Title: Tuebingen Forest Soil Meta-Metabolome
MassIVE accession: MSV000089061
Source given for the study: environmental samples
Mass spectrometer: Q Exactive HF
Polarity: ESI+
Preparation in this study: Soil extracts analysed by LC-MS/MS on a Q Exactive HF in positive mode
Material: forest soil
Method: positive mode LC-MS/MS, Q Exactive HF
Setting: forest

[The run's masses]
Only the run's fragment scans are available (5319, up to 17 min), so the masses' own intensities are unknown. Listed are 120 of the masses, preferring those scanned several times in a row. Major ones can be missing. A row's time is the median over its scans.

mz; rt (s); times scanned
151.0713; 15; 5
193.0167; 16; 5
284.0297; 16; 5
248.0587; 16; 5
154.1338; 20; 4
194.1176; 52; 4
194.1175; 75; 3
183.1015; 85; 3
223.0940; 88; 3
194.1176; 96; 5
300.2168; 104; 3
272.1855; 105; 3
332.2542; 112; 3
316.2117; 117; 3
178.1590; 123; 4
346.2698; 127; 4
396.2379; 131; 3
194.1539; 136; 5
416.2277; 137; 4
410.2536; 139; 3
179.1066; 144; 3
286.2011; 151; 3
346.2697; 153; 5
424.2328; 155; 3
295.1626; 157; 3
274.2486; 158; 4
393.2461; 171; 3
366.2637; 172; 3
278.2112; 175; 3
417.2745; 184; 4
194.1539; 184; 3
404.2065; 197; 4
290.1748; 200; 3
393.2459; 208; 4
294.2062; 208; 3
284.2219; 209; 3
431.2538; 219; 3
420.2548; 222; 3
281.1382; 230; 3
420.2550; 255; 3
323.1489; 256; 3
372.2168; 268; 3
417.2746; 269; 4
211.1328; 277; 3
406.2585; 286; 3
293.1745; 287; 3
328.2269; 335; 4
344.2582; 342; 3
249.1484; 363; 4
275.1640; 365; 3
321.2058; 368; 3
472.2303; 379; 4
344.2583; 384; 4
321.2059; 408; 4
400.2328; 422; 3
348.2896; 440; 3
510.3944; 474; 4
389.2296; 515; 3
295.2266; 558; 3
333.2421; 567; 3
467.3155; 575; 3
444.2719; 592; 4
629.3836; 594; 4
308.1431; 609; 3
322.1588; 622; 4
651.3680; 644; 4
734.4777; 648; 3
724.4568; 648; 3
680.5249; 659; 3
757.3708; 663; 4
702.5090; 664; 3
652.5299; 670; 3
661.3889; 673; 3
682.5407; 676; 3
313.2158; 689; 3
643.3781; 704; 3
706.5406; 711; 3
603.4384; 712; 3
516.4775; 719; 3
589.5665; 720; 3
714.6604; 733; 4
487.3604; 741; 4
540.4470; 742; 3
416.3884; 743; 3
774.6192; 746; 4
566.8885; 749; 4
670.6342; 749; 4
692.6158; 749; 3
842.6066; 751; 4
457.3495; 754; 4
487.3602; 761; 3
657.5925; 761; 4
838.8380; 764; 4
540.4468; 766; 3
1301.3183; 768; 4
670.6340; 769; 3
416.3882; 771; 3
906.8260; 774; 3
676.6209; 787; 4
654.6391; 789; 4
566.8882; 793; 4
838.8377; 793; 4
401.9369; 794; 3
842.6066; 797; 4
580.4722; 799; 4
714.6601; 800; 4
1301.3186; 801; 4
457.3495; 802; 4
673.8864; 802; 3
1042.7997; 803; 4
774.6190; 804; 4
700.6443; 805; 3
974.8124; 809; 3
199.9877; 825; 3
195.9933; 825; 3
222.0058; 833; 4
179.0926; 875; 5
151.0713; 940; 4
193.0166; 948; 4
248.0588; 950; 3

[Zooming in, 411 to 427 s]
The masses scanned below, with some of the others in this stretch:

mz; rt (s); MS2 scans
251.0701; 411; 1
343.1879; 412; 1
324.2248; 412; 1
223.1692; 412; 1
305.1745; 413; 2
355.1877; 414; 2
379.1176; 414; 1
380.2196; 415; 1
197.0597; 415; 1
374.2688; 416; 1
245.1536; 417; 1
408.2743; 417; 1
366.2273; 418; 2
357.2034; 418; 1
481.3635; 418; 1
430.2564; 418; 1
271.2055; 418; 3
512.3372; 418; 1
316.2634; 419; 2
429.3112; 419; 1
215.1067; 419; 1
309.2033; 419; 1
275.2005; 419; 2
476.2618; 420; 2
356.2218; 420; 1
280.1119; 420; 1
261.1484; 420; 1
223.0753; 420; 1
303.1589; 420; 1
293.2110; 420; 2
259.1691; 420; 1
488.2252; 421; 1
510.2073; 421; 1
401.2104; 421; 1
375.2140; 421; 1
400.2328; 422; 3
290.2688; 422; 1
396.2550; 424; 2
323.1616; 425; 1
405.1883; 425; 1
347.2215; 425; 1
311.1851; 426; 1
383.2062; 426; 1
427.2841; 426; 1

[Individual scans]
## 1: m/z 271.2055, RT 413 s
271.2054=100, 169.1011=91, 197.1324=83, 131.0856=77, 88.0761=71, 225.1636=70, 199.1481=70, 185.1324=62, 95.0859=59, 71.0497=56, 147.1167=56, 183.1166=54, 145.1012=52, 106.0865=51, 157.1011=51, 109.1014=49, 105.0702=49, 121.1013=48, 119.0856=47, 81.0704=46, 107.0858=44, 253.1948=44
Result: Precursor loses H2O to 253.1948, C2H6O to 225.1636. By mass alone: 169.1011 C13H13+, 157.1011 C12H13+, 119.0856 C9H11+, 109.1014 C8H13+, 107.0858 C8H11+, 105.0702 C8H9+, 95.0859 C7H11+, 81.0704 C6H9+, 71.0497 C4H7O+. No formula scored well. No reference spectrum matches.

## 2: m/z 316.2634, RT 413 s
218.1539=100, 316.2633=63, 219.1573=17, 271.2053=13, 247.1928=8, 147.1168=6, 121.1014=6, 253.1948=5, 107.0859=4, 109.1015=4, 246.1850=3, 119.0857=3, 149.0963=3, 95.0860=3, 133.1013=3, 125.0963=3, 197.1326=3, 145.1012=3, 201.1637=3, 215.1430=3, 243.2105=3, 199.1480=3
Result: Best ion formula, uncertain: C21H34NO+.
Peaks:
- 218.1539 C14H20NO+ (C7H14 lost)
- 253.1948 C19H25+
- 271.2053 C19H27O+ (C2H7N lost)
- 316.2633 C21H34NO+ precursor

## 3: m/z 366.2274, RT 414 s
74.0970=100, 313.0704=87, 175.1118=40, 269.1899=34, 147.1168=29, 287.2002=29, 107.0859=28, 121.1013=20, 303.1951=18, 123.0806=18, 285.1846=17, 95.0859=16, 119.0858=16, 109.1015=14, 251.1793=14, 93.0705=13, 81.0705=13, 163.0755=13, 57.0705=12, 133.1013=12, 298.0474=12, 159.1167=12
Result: Best ion formula, uncertain: C20H32NO5+.
Peaks:
- 57.0705 C4H9+
- 81.0705 C6H9+
- 93.0705 C7H9+
- 95.0859 C7H11+
- 107.0859 C8H11+
- 109.1015 C8H13+
- 119.0858 C9H11+
- 123.0806 C8H11O+
- 163.0755 C10H11O2+
- 175.1118 C12H15O+
- 251.1793 C19H23+
- 269.1899 C19H25O+
- 285.1846 C19H25O2+
- 287.2002 C19H27O2+ (CH5NO3 lost)
- 303.1951 C19H27O3+ (CH5NO2 lost)

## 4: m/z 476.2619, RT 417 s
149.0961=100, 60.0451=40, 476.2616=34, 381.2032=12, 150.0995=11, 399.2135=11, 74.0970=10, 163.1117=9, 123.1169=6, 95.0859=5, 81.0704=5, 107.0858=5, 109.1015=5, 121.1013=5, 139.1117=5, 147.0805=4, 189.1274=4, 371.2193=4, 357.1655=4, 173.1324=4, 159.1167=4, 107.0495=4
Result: Best ion formula, uncertain: C24H39NNaO7+. This ion alone may not settle the call.
Peaks:
- 60.0451 C2H6NO+
- 74.0970 C4H12N+
- 81.0704 C6H9+
- 95.0859 C7H11+
- 107.0858 C8H11+
- 109.1015 C8H13+
- 139.1117 C9H15O+
- 147.0805 C10H11O+
- 163.1117 C11H15O+
- 189.1274 C13H17O+
- 371.2193 C21H32NaO4+
- 476.2616 C24H39NNaO7+ precursor

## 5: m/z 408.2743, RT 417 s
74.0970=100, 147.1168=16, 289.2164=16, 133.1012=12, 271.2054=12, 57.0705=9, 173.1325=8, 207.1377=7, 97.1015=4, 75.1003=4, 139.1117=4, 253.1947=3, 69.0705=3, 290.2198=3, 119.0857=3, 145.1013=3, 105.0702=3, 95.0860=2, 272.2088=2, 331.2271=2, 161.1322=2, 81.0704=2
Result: Best ion formula, uncertain: C23H38NO5+.
Peaks:
- 57.0705 C4H9+
- 74.0970 C4H12N+
- 97.1015 C7H13+
- 207.1377 C13H19O2+
- 271.2054 C19H27O+
- 289.2164 C19H29O2+

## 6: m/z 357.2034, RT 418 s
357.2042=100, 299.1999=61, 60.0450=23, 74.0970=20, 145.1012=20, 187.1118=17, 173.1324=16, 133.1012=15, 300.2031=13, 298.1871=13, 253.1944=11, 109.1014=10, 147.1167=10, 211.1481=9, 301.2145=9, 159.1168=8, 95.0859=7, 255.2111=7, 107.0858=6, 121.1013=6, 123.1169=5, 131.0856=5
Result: C20H30NaO4+; most likely C20H30O4 as [M+Na]+. No structure assigned.

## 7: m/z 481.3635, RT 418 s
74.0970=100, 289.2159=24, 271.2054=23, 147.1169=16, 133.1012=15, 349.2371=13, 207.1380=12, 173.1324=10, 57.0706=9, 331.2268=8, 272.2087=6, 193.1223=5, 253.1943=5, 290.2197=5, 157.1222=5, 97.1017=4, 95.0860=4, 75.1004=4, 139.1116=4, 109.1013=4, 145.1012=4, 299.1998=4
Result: Tentative formulas, best first: C27H49N2O5+, score 0.60. If C27H49N2O5+: peaks explained: 349.2371 C21H33O4+, 289.2159 C19H29O2+, 207.1380 C13H19O2+, 193.1223 C12H17O2+, 157.1222 C9H17O2+, 139.1116 C9H15O+, 97.1017 C7H13+, 95.0860 C7H11+, 74.0970 C4H12N+, 57.0706 C4H9+. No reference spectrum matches.

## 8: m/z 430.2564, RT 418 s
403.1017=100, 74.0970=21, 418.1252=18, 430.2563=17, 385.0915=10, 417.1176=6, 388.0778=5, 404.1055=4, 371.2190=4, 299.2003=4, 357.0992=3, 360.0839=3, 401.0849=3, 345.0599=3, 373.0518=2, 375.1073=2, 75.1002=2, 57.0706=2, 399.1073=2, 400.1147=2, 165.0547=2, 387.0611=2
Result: Best ion formula, uncertain: C23H37NNaO5+. This ion alone may not settle the call. Much of the strong signal is not assigned to this ion.

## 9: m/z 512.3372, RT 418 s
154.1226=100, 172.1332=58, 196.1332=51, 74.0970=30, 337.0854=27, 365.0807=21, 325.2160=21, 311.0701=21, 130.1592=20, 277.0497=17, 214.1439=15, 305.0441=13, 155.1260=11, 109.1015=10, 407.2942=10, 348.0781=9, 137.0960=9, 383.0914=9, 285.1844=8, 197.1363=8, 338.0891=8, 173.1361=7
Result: Tentative formulas, best first: C31H46NO5+, score 0.61. If C31H46NO5+: assigned ions: 407.2942 C28H39O2+, 325.2160 C22H29O2+, 285.1844 C19H25O2+, 214.1439 C11H20NO3+, 196.1332 C11H18NO2+, 172.1332 C9H18NO2+, 154.1226 C9H16NO+, 137.0960 C9H13O+, 130.1592 C8H20N+, 109.1015 C8H13+, 74.0970 C4H12N+. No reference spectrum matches.

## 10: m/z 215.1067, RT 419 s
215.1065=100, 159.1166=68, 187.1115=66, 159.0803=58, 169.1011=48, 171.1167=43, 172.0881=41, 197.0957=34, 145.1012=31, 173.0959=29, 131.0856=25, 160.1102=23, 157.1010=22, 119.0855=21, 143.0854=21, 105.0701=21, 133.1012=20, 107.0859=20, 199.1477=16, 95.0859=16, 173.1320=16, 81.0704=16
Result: The ion is C14H15O2+.
Peaks:
- 81.0704 C6H9+
- 95.0859 C7H11+
- 105.0701 C8H9+
- 107.0859 C8H11+
- 119.0855 C9H11+ (C5H4O2 lost)
- 143.0854 C11H11+ (C3H4O2 lost)
- 157.1010 C12H13+ (C2H2O2 lost)
- 159.0803 C11H11O+ (C3H4O lost)
- 169.1011 C13H13+ (CH2O2 lost)
- 171.1167 C13H15+ (CO2 lost)
- 172.0881 C12H12O+•
- 173.0959 C12H13O+ (C2H2O lost)
- 187.1115 C13H15O+ (CO lost)
- 197.0957 C14H13O+ (H2O lost)
- 215.1065 C14H15O2+ precursor

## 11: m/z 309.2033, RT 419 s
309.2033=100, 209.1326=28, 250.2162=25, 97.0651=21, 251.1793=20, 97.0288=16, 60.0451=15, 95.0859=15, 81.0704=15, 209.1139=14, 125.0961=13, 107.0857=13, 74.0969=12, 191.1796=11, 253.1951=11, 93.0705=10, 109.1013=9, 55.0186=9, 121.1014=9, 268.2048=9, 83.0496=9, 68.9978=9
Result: By mass alone: 125.0961 C8H13O+, 109.1013 C8H13+, 107.0857 C8H11+, 97.0651 C6H9O+, 97.0288 C5H5O2+, 95.0859 C7H11+, 93.0705 C7H9+, 83.0496 C5H7O+, 81.0704 C6H9+, 74.0969 C4H12N+. No formula scored well. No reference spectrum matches.

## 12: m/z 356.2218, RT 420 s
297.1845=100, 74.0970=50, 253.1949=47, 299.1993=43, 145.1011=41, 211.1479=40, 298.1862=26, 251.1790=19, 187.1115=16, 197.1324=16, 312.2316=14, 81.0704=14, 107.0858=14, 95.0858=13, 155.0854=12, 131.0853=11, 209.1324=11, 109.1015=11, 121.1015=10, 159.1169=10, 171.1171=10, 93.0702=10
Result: Best ion formula, uncertain: C22H30NO3+.
Peaks:
- 74.0970 C4H12N+
- 81.0704 C6H9+
- 93.0702 C7H9+
- 95.0858 C7H11+
- 107.0858 C8H11+
- 109.1015 C8H13+
- 155.0854 C12H11+
- 171.1171 C13H15+
- 187.1115 C13H15O+
- 197.1324 C15H17+
- 209.1324 C16H17+
- 211.1479 C16H19+
- 251.1790 C19H23+
- 253.1949 C19H25+
- 297.1845 C20H25O2+ (C2H5NO lost)

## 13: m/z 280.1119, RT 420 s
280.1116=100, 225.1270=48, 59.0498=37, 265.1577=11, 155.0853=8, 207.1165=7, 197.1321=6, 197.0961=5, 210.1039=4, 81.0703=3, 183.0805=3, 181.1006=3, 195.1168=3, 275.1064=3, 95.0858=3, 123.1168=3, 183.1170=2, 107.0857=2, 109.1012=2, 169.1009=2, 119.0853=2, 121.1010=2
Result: By mass alone: 155.0853 C12H11+, 107.0857 C8H11+, 95.0858 C7H11+, 81.0703 C6H9+. No formula scored well. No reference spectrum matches.

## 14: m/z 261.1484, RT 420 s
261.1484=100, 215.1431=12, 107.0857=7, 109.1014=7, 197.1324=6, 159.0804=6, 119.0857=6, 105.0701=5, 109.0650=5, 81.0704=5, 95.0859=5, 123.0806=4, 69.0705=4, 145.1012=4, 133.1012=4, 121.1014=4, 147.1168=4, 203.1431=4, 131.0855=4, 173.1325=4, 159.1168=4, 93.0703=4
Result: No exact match. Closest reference: 7alpha-Hydroxydehydrocostus lactone, C=C1CCC2(O)C(=C)C(=O)OC2C2C(=C)CCC12 ([M+H]+ 247.1329), shifted by +14.0157 (+CH2). That gives C16H20O3 ([M+H]+). Treat the relationship as a lead only.
Peaks:
- 69.0705 C5H9+
- 81.0704 C6H9+
- 93.0703 C7H9+
- 95.0859 C7H11+
- 105.0701 C8H9+
- 107.0857 C8H11+
- 109.0650 C7H9O+
- 109.1014 C8H13+
- 119.0857 C9H11+
- 123.0806 C8H11O+
- 159.0804 C11H11O+
- 197.1324 C15H17+ (CH2O2 + H2O lost)
- 215.1431 C15H19O+ (CH2O2 lost)
- 261.1484 C16H21O3+ precursor

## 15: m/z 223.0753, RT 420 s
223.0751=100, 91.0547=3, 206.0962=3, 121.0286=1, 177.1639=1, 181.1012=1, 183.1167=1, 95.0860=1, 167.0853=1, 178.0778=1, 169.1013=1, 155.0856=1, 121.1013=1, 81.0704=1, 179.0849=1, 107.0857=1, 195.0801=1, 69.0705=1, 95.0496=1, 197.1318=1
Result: C15H11O2+; most likely C15H10O2 as [M+H]+. No structure assigned.

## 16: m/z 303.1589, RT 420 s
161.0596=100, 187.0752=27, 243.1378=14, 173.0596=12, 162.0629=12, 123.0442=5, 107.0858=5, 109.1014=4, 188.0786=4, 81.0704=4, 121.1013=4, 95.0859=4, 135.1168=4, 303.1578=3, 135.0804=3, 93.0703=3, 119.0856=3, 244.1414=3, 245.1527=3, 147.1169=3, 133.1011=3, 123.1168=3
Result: C18H23O4+; most likely C18H22O4 as [M+H]+. No structure assigned.
Peaks:
- 107.0858 C8H11+
- 123.0442 C7H7O2+
- 161.0596 C10H9O2+
- 173.0596 C11H9O2+
- 187.0752 C12H11O2+
- 243.1378 C16H19O2+ (C2H4O2 lost)
- 303.1578 C18H23O4+ precursor
Ranked candidates for C18H22O4 [M+H]+:
- COC(=O)C1(C)CCCC2(C)c3ccc(O)cc3C(=O)CC12: 0.10
- COC(=O)C1(C)CCCC2(C)c3cc(O)c(O)cc3C=CC12: 0.08
- COC(=O)C1(C)CCCC2(C)c3cc(O)ccc3C(=O)CC12 (in silico): 0.03
- not listed: 0.79

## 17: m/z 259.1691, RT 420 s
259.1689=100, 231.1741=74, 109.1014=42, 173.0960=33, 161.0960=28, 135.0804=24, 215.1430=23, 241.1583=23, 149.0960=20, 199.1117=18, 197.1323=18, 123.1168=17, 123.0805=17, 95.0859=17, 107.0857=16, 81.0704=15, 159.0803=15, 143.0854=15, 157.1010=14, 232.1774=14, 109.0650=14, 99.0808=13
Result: The ion is C17H23O2+.
Peaks:
- 81.0704 C6H9+
- 95.0859 C7H11+
- 99.0808 C6H11O+
- 107.0857 C8H11+
- 109.0650 C7H9O+
- 109.1014 C8H13+
- 123.0805 C8H11O+
- 135.0804 C9H11O+
- 143.0854 C11H11+
- 157.1010 C12H13+
- 159.0803 C11H11O+
- 161.0960 C11H13O+ (C6H10O lost)
- 173.0960 C12H13O+ (C5H10O lost)
- 197.1323 C15H17+ (C2H6O2 lost)
- 199.1117 C14H15O+ (C3H8O lost)
- 215.1430 C15H19O+ (C2H4O lost)
- 231.1741 C16H23O+ (CO lost)
- 241.1583 C17H21O+ (H2O lost)
- 259.1689 C17H23O2+ precursor

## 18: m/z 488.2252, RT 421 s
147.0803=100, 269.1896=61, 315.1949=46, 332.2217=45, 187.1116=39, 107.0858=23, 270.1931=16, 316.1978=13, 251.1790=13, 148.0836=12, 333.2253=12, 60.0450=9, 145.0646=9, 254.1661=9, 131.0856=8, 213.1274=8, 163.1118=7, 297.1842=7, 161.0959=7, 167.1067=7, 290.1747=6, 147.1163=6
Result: Probably not a sample metabolite as such: calcium adduct ion, CaC18H39N3O8Na+.

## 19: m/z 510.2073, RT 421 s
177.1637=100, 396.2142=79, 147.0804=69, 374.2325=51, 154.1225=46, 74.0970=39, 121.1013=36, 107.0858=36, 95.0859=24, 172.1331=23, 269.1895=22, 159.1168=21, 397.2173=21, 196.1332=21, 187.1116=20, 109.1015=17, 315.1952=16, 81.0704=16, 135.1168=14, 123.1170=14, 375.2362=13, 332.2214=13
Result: By mass alone: 172.1331 C9H18NO2+, 154.1225 C9H16NO+, 147.0804 C10H11O+, 109.1015 C8H13+, 107.0858 C8H11+, 95.0859 C7H11+, 81.0704 C6H9+, 74.0970 C4H12N+. Tentative formulas, best first: C23H32N3O10+, score 0.11. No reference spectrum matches.

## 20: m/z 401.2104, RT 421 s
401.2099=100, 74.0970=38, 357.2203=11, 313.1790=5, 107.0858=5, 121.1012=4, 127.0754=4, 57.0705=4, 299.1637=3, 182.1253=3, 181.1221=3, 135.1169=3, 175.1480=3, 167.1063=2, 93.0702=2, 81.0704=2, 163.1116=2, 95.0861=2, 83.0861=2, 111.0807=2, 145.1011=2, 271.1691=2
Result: Level 4: C19H32N2O5S | [M+H]+.
Peaks:
- 57.0705 C4H9+
- 74.0970 C4H12N+
- 81.0704 C6H9+
- 83.0861 C6H11+
- 93.0702 C7H9+
- 95.0861 C7H11+
- 107.0858 C8H11+
- 111.0807 C7H11O+
- 127.0754 C7H11O2+
- 163.1116 C11H15O+
- 167.1063 C10H15O2+
- 175.1480 C13H19+
- 181.1221 C11H17O2+
- 271.1691 C18H23O2+
- 313.1790 C12H29N2O5S+ (C7H4 lost)
- 357.2203 C18H33N2O3S+ (CO2 lost)
- 401.2099 C19H33N2O5S+ precursor

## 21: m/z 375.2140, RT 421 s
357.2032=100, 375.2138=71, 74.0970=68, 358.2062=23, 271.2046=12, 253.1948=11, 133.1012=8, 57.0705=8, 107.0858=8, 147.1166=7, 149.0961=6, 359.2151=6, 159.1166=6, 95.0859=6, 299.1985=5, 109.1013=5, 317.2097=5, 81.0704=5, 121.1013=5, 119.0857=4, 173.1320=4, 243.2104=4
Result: C20H32NaO5+; most likely C20H32O5 as [M+Na]+. No structure assigned.
Peaks:
- 57.0705 C4H9+
- 81.0704 C6H9+
- 95.0859 C7H11+
- 107.0858 C8H11+
- 109.1013 C8H13+
- 119.0857 C9H11+
- 253.1948 C19H25+
- 271.2046 C17H28NaO+
- 299.1985 C18H28NaO2+ (C2H4O3 lost)
- 317.2097 C18H30NaO3+ (C2H2O2 lost)
- 357.2032 C20H30NaO4+ (H2O lost)
- 375.2138 C20H32NaO5+ precursor

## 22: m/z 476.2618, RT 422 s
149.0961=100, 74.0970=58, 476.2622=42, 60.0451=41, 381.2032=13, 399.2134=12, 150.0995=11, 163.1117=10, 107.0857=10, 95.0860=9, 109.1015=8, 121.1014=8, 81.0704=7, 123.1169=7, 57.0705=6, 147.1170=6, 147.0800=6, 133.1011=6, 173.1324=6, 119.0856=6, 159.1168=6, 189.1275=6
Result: By mass alone: 163.1117 C11H15O+, 119.0856 C9H11+, 109.1015 C8H13+, 107.0857 C8H11+, 95.0860 C7H11+, 81.0704 C6H9+, 74.0970 C4H12N+. No formula scored well. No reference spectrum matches.

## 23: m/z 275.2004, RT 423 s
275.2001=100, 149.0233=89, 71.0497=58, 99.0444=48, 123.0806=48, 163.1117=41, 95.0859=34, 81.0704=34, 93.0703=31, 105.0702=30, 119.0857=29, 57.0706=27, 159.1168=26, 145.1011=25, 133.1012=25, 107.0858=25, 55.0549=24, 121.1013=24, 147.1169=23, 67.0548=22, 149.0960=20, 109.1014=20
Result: The ion is C18H27O2+.
Peaks:
- 55.0549 C4H7+
- 57.0706 C4H9+
- 67.0548 C5H7+
- 71.0497 C4H7O+
- 81.0704 C6H9+
- 93.0703 C7H9+
- 95.0859 C7H11+
- 99.0444 C5H7O2+
- 105.0702 C8H9+
- 107.0858 C8H11+
- 109.1014 C8H13+
- 119.0857 C9H11+
- 123.0806 C8H11O+
- 163.1117 C11H15O+
- 275.2001 C18H27O2+ precursor

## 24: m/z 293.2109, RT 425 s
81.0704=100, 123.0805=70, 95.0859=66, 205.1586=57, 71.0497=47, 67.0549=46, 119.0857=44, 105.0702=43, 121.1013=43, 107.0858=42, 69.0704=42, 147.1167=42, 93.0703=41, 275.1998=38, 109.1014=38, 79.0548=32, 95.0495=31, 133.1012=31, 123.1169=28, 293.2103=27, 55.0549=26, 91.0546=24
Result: The ion is C18H29O3+.
Peaks:
- 55.0549 C4H7+
- 67.0549 C5H7+
- 69.0704 C5H9+
- 71.0497 C4H7O+
- 79.0548 C6H7+
- 81.0704 C6H9+
- 91.0546 C7H7+
- 93.0703 C7H9+
- 95.0495 C6H7O+
- 95.0859 C7H11+
- 105.0702 C8H9+
- 107.0858 C8H11+
- 109.1014 C8H13+
- 119.0857 C9H11+
- 123.0805 C8H11O+
- 205.1586 C14H21O+ (C4H8O2 lost)
- 293.2103 C18H29O3+ precursor

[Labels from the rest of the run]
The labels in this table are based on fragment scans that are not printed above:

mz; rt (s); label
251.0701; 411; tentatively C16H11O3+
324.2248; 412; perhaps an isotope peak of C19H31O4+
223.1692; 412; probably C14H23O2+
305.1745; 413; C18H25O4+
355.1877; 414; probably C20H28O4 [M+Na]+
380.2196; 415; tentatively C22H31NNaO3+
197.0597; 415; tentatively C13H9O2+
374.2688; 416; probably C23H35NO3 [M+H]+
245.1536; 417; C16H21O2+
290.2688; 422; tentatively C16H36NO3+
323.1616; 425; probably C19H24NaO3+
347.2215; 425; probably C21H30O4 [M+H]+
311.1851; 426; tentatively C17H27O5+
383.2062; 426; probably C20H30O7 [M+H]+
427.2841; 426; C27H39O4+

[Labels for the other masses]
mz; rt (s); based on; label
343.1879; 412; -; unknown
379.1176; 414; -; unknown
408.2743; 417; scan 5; tentatively C23H38NO5+
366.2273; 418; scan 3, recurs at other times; tentatively C20H32NO5+ (perhaps background, or a peak's tail)
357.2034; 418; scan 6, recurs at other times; probably C20H30O4 [M+Na]+ (perhaps background, or a peak's tail)
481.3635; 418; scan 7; unknown
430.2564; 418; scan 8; tentatively C23H37NNaO5+ (the spectrum may be mixed)
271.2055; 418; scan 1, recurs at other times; unknown (perhaps background, or a peak's tail)
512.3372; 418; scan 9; unknown
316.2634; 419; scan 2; tentatively C21H34NO+
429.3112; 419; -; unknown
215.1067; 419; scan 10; C14H15O2+
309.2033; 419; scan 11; unknown
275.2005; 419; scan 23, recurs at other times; C18H27O2+ (perhaps background, or a peak's tail)
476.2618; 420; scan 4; tentatively C24H39NNaO7+
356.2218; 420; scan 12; tentatively C22H30NO3+
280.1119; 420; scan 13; unknown
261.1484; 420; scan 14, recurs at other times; probably C16H20O3 [M+H]+ (perhaps background, or a peak's tail)
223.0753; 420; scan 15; probably C15H10O2 [M+H]+
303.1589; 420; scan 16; probably C18H22O4 [M+H]+
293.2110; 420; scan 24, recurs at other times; C18H29O3+ (perhaps background, or a peak's tail)
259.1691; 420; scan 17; C17H23O2+
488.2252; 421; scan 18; probably a calcium adduct ion
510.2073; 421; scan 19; unknown
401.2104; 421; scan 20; probably C19H32N2O5S [M+H]+
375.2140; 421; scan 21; probably C20H32O5 [M+Na]+
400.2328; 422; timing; probably [M+NH4]+ of the molecule that gives 383.2062 (C20H30O7)
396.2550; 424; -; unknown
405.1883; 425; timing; probably [M+Na]+ of the molecule that gives 383.2062 (C20H30O7)

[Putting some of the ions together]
- At 426 s, 3 masses probably come from one molecule, C20H30O7: 383.2062 [M+H]+, 405.1883 [M+Na]+ and 400.2328 [M+NH4]+.